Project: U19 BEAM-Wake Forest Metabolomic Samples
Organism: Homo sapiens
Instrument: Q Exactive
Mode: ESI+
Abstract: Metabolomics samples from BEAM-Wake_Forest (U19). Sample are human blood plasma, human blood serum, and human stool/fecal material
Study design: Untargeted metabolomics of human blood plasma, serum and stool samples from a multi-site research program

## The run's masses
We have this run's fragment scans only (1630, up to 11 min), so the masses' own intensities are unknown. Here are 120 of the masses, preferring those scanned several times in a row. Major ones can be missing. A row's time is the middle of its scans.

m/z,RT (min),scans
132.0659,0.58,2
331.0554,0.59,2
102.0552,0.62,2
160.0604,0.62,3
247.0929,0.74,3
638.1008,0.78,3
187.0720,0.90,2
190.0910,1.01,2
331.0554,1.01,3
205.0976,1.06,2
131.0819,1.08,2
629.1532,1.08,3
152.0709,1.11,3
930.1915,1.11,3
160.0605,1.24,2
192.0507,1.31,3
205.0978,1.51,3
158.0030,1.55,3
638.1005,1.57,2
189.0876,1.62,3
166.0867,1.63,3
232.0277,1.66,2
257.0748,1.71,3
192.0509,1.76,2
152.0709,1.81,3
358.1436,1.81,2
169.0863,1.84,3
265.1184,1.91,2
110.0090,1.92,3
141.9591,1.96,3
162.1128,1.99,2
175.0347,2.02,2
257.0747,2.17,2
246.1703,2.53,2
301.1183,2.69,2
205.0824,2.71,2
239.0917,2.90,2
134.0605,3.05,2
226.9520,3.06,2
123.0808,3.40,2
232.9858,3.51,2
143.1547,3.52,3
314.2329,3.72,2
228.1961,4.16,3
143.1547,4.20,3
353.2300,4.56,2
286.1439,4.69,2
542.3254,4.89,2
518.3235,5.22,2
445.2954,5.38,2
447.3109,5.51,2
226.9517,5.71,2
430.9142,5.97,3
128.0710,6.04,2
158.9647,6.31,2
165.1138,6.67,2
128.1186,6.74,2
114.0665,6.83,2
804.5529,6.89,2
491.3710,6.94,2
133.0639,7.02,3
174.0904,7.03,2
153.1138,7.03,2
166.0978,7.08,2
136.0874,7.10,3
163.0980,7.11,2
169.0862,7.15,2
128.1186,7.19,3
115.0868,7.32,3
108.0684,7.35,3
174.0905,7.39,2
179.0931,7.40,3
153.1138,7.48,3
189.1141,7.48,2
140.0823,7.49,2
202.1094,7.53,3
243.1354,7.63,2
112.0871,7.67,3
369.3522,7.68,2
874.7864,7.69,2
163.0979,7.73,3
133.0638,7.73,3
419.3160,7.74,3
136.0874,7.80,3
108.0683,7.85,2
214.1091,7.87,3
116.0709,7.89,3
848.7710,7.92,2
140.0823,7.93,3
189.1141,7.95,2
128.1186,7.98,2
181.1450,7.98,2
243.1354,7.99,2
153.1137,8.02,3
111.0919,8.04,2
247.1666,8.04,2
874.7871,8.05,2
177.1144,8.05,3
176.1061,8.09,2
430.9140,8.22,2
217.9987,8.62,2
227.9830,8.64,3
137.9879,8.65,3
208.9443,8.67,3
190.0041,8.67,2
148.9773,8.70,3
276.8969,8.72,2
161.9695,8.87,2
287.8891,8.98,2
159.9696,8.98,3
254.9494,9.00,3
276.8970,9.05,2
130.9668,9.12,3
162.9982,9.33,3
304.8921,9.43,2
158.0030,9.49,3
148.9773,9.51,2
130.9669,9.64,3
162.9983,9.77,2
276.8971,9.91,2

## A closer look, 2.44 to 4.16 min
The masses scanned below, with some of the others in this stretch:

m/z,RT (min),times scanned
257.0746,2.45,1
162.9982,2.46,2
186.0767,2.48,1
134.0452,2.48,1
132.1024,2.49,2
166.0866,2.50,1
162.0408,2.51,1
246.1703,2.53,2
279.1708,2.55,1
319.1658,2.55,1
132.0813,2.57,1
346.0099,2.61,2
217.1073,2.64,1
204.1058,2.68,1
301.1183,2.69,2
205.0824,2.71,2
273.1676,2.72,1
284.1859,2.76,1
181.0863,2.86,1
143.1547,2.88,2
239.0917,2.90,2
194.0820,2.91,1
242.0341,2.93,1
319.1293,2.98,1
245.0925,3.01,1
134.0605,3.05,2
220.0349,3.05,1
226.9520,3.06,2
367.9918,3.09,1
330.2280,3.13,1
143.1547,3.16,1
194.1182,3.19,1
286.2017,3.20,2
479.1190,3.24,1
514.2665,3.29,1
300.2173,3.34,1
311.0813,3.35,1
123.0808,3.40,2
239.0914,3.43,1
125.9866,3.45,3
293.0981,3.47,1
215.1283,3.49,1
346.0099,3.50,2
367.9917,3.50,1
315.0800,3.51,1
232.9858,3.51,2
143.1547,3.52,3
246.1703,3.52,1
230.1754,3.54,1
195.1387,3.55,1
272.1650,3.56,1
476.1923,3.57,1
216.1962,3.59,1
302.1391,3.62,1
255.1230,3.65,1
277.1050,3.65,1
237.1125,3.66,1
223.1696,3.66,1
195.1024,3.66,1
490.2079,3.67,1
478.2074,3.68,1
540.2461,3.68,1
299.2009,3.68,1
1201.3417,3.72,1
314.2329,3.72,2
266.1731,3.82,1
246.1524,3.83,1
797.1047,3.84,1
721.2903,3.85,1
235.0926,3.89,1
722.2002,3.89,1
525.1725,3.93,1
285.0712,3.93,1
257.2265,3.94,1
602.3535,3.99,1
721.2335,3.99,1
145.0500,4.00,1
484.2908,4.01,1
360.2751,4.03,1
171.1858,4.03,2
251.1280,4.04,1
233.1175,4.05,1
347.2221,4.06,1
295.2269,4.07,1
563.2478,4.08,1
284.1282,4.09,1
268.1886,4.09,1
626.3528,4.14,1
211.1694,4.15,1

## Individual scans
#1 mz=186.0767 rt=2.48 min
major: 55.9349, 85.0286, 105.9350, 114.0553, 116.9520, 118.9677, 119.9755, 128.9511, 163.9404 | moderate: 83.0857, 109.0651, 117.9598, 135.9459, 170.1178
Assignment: Likely inorganic or metal-containing ion. A better scan would help confirm this. Estimated probability 0.78.

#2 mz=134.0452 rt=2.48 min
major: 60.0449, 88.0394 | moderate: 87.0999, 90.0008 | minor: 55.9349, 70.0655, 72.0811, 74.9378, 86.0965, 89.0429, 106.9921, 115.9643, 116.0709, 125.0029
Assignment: Losses from the precursor: CH2O2 to 88.0394, C2H2O3 to 60.0449. Likely Iminodiacetic acid, O=C(O)CNCC(=O)O (C4H7NO4, [M+H]+). Estimated probability 0.81. Likely class: Carboxylic acids and derivatives.
Candidates for C4H7NO4 [M+H]+, with the chance of each:
  Iminodiacetic acid, O=C(O)CNCC(=O)O 81%
  something else 19%

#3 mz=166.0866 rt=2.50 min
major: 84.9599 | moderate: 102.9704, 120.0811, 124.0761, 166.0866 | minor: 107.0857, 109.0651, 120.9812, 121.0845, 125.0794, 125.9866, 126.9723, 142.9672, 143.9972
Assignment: Losses from the precursor: C2H2O to 124.0761, CH2O2 to 120.0811. The ion is C9H12NO2+. Some main peaks are unassigned, so the spectrum may be mixed.

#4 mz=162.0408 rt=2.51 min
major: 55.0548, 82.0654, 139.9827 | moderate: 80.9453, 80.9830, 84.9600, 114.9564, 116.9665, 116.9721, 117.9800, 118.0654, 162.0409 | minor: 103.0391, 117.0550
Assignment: Ion C6H12NS2+, likely [M+H]+ of C6H11NS2; structure open. Estimated probability 0.84. Likely class: Isothiocyanates.
Candidates for C6H11NS2 [M+H]+, with the chance of each:
  Erucin, CSCCCCN=C=S 47%
  1-isocyano-2-methyl-1-(methyldisulfanyl)propane, [C-]#[N+]C(SSC)C(C)C 4%
  something else 49%

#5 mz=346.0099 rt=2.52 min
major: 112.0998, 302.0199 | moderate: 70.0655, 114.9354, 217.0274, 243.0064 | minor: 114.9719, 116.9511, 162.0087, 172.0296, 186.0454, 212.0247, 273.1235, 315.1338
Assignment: Reads as iron adduct ion (FeC10H14N2O8+). A better scan would help confirm this. Estimated probability 0.70.

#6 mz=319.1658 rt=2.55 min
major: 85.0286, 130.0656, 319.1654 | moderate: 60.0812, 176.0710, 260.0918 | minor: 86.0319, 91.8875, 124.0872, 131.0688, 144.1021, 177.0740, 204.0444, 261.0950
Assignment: Losses from the precursor: C3H9N to 260.0918. Tentatively C[N+](C)(C)CC(CC(=O)[O-])OC(=O)Cc1c[nH]c2ccccc12 (C17H22N2O4, [M+H]+). Estimated probability 0.62. Likely class: Indoles and derivatives.
Candidates for C17H22N2O4 [M+H]+, with the chance of each:
  C[N+](C)(C)CC(CC(=O)[O-])OC(=O)Cc1c[nH]c2ccccc12 62%
  something else 38%

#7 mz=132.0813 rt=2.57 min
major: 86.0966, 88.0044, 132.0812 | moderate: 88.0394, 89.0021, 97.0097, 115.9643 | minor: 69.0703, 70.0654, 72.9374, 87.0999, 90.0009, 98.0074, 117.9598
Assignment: Tentative composition C9H10N+. The call may need more than this one scan. Some main peaks are unassigned, so the spectrum may be mixed.

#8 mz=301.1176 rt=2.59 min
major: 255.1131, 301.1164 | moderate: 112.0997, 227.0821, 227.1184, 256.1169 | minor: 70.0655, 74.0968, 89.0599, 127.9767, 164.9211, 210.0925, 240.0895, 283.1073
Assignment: Losses from the precursor: CH2O2 to 255.1131, C2H2O3 to 227.1184. Tentative composition C16H17N2O4+. Estimated probability 0.79.

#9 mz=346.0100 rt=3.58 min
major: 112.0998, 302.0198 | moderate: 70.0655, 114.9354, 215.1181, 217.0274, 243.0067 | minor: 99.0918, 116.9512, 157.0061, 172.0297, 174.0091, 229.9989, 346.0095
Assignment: Reads as iron adduct ion (FeC10H14N2O8+). Estimated probability 0.56.

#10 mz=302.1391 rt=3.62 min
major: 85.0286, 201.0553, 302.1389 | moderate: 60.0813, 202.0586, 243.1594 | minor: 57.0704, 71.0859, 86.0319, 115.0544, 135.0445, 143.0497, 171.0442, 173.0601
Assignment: Ion C17H20NO4+, likely [M+H]+ of C17H19NO4; structure open. Estimated probability 0.72. Likely class: Benzodioxoles.
Candidates for C17H19NO4 [M+H]+, with the chance of each:
  O=C(C=CC=Cc1ccc2c(c1)OCO2)N1CCC(O)CC1 9%
  O=C(C=CC=Cc1ccc2c(c1)OCO2)N1CCCC(O)C1 7%
  something else 84%

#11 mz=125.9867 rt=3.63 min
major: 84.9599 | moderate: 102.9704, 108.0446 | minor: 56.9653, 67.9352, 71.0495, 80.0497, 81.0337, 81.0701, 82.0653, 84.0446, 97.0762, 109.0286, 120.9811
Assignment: Reads as calcium adduct ion (CaC3H4NO2+). Estimated probability 0.65.

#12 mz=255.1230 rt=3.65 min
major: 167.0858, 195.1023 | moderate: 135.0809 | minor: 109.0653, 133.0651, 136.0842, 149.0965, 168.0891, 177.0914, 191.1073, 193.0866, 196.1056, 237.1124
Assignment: Losses from the precursor: C2H4O2 to 195.1023. The ion is C13H19O5+.

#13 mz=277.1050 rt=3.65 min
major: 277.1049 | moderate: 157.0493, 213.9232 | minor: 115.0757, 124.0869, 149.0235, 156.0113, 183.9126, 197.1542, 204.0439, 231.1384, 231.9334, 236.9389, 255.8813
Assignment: The ion is C13H18NaO5+. This ion alone may not settle the call.

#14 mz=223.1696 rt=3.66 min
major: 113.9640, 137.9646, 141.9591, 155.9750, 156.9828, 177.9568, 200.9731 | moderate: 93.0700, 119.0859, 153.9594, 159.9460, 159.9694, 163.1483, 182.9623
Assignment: Losses from the precursor: C2H4O2 to 163.1483. Tentative composition C14H23O2+. Some main peaks are unassigned, so the spectrum may be mixed.

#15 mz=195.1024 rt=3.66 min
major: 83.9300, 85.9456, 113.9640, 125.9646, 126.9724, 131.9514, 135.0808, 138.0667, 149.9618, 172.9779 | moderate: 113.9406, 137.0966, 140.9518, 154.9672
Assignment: Losses from the precursor: C2H4O2 to 135.0808. Tentative composition C11H15O3+. A better scan would help confirm this. Some main peaks are unassigned, so the spectrum may be mixed.

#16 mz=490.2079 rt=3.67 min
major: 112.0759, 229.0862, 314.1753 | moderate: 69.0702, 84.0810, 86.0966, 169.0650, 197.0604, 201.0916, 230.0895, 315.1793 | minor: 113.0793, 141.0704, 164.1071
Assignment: Losses from the precursor: C6H8O6 to 314.1753. Ion C25H32NO9+, likely [M+H]+ of C25H31NO9; structure open. Estimated probability 0.89.
Candidates for C25H31NO9 [M+H]+, with the chance of each:
  COc1cc(C=CC=CC=CC(=O)N2CCCCC2)ccc1OC1OC(C(=O)O)C(O)C(O)C1O (in silico) 15%
  something else 85%

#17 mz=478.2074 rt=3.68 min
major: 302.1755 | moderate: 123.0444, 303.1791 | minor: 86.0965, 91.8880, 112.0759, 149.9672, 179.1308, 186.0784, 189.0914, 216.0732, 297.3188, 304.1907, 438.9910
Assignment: Losses from the precursor: C6H8O6 to 302.1755. Tentative composition C24H32NO9+. Estimated probability 0.79.

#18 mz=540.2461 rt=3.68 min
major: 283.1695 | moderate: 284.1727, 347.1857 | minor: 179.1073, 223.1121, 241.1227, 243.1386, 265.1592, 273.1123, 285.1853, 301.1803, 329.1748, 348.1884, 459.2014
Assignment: Tentative composition C26H38NO11+. Estimated probability 0.70.

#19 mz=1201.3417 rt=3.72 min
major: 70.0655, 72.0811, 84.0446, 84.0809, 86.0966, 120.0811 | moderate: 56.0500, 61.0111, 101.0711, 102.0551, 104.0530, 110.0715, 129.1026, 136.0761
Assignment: Low-mass fragments fit 120.0811 C8H10N+, 86.0966 C5H12N+, 84.0809 C5H10N+, 84.0446 C4H6NO+, 70.0655 C4H8N+. Commonly read as 120.0811 (phenylalanine immonium), 86.0966 (leucine or isoleucine immonium), 84.0809 (lysine or pipecolate immonium), though other structures fit.

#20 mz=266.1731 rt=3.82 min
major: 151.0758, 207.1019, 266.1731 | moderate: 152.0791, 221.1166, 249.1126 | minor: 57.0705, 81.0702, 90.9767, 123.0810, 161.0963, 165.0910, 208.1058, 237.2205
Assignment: The ion is C13H25NNaO3+. This ion alone may not settle the call. Some main peaks are unassigned, so the spectrum may be mixed.

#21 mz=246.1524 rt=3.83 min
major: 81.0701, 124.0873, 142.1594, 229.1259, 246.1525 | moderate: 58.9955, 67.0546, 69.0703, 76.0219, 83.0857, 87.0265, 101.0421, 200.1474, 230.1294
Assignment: Losses from the precursor: NH3 to 229.1259, CH2O2 to 200.1474. Tentatively 2-octyl-1,3-thiazolidine-4-carboxylic acid, CCCCCCCCC1NC(C(=O)O)CS1 (C12H23NO2S, [M+H]+). Estimated probability 0.66. Likely class: Carboxylic acids and derivatives.
Candidates for C12H23NO2S [M+H]+, with the chance of each:
  2-octyl-1,3-thiazolidine-4-carboxylic acid, CCCCCCCCC1NC(C(=O)O)CS1 66%
  2-heptyl-2-methyl-1,3-thiazolidine-4-carboxylic acid, CCCCCCCC1(C)NC(C(=O)O)CS1 3%
  something else 31%

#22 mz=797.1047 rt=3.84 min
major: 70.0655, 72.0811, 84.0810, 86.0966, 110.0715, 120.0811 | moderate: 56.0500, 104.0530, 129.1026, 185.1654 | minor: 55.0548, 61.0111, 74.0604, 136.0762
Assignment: Low-mass fragments fit 120.0811 C8H10N+, 110.0715 C5H8N3+, 86.0966 C5H12N+, 72.0811 C4H10N+, 70.0655 C4H8N+. Commonly read as 120.0811 (phenylalanine immonium), 110.0715 (histidine immonium), 86.0966 (leucine or isoleucine immonium), though other structures fit.

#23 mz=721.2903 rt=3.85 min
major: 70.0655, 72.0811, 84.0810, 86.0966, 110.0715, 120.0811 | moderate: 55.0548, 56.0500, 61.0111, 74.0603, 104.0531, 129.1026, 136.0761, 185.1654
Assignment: Low-mass fragments fit 120.0811 C8H10N+, 110.0715 C5H8N3+, 86.0966 C5H12N+, 72.0811 C4H10N+, 70.0655 C4H8N+. Commonly read as 120.0811 (phenylalanine immonium), 110.0715 (histidine immonium), 86.0966 (leucine or isoleucine immonium), though other structures fit.

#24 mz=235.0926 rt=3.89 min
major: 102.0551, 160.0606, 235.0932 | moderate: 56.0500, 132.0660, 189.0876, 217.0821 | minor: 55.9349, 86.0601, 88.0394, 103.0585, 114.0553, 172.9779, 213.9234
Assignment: Losses from the precursor: H2O to 217.0821, CH2O2 to 189.0876, C2H5NO2 to 160.0606. Likely Ethylenediaminetriacetic acid, O=C(O)CNCCN(CC(=O)O)CC(=O)O (C8H14N2O6, [M+H]+). Estimated probability 0.70. Likely class: Carboxylic acids and derivatives.
Candidates for C8H14N2O6 [M+H]+, with the chance of each:
  Ethylenediaminetriacetic acid, O=C(O)CNCCN(CC(=O)O)CC(=O)O 70%
  something else 30%

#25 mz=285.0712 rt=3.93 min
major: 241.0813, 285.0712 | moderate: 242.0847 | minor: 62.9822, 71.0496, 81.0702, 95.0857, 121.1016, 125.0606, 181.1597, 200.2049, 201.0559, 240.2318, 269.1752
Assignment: Losses from the precursor: CO2 to 241.0813. Tentative formulas, best first: C14H18ClO2S+ 0.23.

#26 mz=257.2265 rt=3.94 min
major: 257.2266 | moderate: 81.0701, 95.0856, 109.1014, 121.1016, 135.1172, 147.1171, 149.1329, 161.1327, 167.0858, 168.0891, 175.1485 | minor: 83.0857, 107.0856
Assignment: Tentative composition C19H29+. Estimated probability 0.87.
Candidates, with the chance of each:
  Androstenol, CC12C=CCC1C1CCC3CC(O)CCC3(C)C1CC2 as [M+H-H2O]+ 13%
  Androstane-3,17-diol, CC12CCC3C(CCC4CC(O)CCC43C)C1CCC2O as [M+H-2H2O]+ 11%
  CC12CCC3C(CCC4(O)CCCCC34C)C1CCC2O as [M+H-2H2O]+ 4%
  CC12CCCCC1=CCC1C2CCC2(C)C(O)CCC12 as [M+H-H2O]+ 4%
  something else 68%

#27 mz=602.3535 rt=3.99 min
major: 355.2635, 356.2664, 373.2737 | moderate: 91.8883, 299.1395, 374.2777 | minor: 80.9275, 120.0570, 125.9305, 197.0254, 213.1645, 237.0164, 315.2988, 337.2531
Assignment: Not annotated.

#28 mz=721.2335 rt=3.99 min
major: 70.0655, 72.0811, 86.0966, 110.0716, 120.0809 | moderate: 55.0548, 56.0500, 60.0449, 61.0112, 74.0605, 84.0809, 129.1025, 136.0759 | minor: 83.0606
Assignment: Low-mass fragments fit 120.0809 C8H10N+, 110.0716 C5H8N3+, 86.0966 C5H12N+, 72.0811 C4H10N+, 70.0655 C4H8N+. Commonly read as 120.0809 (phenylalanine immonium), 110.0716 (histidine immonium), 86.0966 (leucine or isoleucine immonium), though other structures fit.

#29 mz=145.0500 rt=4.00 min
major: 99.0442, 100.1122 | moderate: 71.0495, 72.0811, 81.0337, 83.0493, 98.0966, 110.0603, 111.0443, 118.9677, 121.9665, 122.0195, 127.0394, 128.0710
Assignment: Losses from the precursor: H2O to 127.0394, CH2O2 to 99.0442, CH2O2 + H2O to 81.0337, C2H2O3 to 71.0495. The ion is C6H9O4+.

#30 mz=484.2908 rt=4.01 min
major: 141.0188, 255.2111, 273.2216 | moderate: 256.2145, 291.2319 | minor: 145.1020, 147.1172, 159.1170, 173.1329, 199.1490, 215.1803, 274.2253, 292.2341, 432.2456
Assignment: [M+NH4]+ of C25H38O8; probably Androsterone glucuronide, CC12CCC3C(CCC4CC(OC5OC(C(=O)O)C(O)C(O)C5O)CCC43C)C1CCC2=O or a near isomer. Estimated probability 0.74. Likely class: Steroids and steroid derivatives.

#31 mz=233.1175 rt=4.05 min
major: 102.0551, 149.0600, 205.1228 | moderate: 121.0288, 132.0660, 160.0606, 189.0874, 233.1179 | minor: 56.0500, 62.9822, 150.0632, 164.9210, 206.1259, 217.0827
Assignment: Losses from the precursor: CO to 205.1228. Tentatively 5-(4-ethoxyphenyl)-3-methyl-5-oxopentanoic acid, CCOc1ccc(C(=O)CC(C)CC(=O)O)cc1 (C14H18O4, [M+H-H2O]+). Estimated probability 0.53. Likely class: Organooxygen compounds.
Candidates for C14H18O4 [M+H-H2O]+, with the chance of each:
  5-(4-ethoxyphenyl)-3-methyl-5-oxopentanoic acid, CCOc1ccc(C(=O)CC(C)CC(=O)O)cc1 53%
  something else 47%

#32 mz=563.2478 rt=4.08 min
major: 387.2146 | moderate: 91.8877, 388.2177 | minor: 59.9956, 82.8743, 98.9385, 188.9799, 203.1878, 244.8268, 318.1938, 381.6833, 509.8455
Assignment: Losses from the precursor: C6H8O6 to 387.2146. Ion C27H40NaO11+, likely [M+Na]+ of C27H40O11; structure open. A better scan would help confirm this. Estimated probability 0.88.
Candidates for C27H40O11 [M+Na]+, with the chance of each:
  CC12CCC(OC3OC(C(=O)O)C(O)C(O)C3O)CC1CCC1C2C(=O)CC2(C)C1CCC2(O)C(=O)CO 11%
  something else 89%

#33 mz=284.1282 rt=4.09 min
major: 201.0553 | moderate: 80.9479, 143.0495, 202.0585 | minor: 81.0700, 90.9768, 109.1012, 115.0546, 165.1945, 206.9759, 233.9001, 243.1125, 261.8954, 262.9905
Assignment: Tentative composition C17H18NO3+. Estimated probability 0.76.

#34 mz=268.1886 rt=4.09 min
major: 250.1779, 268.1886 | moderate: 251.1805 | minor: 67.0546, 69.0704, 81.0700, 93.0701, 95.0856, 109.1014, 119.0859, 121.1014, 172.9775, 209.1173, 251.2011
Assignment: Losses from the precursor: H2O to 250.1779. Low-mass fragments fit 69.0704 C5H9+. Tentative formulas, best first: C13H27NNaO3+ 0.18.

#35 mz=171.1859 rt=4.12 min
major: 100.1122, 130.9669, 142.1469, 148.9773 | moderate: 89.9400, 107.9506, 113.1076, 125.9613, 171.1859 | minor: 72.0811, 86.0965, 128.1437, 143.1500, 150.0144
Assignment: The ion is C10H23N2+. A better scan would help confirm this. Some main peaks are unassigned, so the spectrum may be mixed.

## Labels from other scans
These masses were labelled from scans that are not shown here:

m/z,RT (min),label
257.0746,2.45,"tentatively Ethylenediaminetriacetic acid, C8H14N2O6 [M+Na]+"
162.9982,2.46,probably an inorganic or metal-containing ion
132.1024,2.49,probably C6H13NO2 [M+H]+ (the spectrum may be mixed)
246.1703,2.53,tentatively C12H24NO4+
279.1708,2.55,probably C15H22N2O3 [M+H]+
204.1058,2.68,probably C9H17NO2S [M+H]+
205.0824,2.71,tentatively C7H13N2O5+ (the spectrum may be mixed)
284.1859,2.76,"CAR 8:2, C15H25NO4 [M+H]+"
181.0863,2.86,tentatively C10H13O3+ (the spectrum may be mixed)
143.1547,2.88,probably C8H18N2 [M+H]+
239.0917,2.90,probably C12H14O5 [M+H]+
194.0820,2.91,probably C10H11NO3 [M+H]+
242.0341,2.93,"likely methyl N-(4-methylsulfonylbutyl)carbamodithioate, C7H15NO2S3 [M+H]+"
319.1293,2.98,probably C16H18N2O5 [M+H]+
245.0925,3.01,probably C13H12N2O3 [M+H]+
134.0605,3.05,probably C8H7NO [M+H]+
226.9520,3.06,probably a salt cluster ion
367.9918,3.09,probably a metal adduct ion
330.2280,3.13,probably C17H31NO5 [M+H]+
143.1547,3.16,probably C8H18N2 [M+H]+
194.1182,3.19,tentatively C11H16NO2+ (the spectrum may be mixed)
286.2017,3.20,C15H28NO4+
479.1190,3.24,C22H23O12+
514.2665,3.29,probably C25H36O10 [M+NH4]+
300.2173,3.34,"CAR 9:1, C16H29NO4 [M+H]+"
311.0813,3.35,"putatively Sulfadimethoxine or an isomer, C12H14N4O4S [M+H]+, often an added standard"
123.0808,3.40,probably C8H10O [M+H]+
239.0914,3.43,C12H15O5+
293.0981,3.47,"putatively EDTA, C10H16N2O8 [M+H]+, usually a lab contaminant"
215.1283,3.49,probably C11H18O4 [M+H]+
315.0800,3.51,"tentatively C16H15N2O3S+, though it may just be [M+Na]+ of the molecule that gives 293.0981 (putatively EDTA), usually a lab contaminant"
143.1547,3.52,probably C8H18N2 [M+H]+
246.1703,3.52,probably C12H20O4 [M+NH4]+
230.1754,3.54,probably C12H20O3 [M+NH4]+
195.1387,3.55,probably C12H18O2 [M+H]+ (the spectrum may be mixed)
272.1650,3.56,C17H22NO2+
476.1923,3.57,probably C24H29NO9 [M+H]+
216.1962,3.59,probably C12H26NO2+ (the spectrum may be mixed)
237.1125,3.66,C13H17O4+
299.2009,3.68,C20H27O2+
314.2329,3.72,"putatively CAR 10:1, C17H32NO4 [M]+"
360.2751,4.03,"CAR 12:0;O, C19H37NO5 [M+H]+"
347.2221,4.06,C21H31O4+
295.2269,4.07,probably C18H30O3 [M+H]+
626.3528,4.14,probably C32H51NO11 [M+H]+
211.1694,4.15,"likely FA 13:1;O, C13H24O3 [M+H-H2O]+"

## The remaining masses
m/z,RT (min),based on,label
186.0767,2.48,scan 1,probably an inorganic or metal-containing ion
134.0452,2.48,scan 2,"likely Iminodiacetic acid, C4H7NO4 [M+H]+"
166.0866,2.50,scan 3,probably C9H12NO2+ (the spectrum may be mixed)
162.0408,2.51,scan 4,probably C6H11NS2 [M+H]+
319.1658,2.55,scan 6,"tentatively C[N+](C)(C)CC(CC(=O)[O-])OC(=O)Cc1c[nH]c2ccccc12, C17H22N2O4 [M+H]+"
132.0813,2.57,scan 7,tentatively C9H10N+ (the spectrum may be mixed)
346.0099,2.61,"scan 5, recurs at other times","probably an iron adduct ion (perhaps background, or a peak's tail)"
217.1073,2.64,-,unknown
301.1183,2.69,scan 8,tentatively C16H17N2O4+
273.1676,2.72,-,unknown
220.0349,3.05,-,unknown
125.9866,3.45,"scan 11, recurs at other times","probably a calcium adduct ion (perhaps background, or a peak's tail)"
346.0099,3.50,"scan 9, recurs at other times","probably an iron adduct ion (perhaps background, or a peak's tail)"
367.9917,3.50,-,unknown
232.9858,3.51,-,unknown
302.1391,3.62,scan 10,probably C17H19NO4 [M+H]+
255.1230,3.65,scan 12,probably C13H19O5+
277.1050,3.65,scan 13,probably C13H18NaO5+
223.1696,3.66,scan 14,tentatively C14H23O2+ (the spectrum may be mixed)
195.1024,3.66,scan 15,tentatively C11H15O3+ (the spectrum may be mixed)
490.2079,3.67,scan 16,probably C25H31NO9 [M+H]+
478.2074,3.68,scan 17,tentatively C24H32NO9+
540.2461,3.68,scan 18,tentatively C26H38NO11+
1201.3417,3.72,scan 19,unknown
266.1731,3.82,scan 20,probably C13H25NNaO3+ (the spectrum may be mixed)
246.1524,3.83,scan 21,"tentatively 2-octyl-1,3-thiazolidine-4-carboxylic acid, C12H23NO2S [M+H]+"
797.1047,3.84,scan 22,unknown
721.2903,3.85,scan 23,unknown
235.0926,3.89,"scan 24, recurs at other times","likely Ethylenediaminetriacetic acid, C8H14N2O6 [M+H]+ (perhaps background, or a peak's tail)"
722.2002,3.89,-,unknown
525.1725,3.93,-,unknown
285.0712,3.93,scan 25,unknown
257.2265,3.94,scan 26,tentatively C19H29+
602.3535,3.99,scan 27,unknown
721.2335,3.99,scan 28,unknown
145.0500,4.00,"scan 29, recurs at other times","probably C6H9O4+ (perhaps background, or a peak's tail)"
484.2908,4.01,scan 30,"likely Androsterone glucuronide or an isomer, C25H38O8 [M+NH4]+"
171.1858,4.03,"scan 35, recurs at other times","probably C10H23N2+ (the spectrum may be mixed) (perhaps background, or a peak's tail)"
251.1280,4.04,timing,probably [M+H]+ of the molecule that gives 233.1175 (C14H18O4)
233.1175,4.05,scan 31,"tentatively 5-(4-ethoxyphenyl)-3-methyl-5-oxopentanoic acid, C14H18O4 [M+H-H2O]+"
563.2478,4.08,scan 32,probably C27H40O11 [M+Na]+
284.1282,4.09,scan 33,tentatively C17H18NO3+
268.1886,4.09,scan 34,unknown

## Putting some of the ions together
- At 4.05 min, 2 masses probably come from one molecule, tentatively 5-(4-ethoxyphenyl)-3-methyl-5-oxopentanoic acid (C14H18O4): 233.1175 [M+H-H2O]+ and 251.1280 [M+H]+.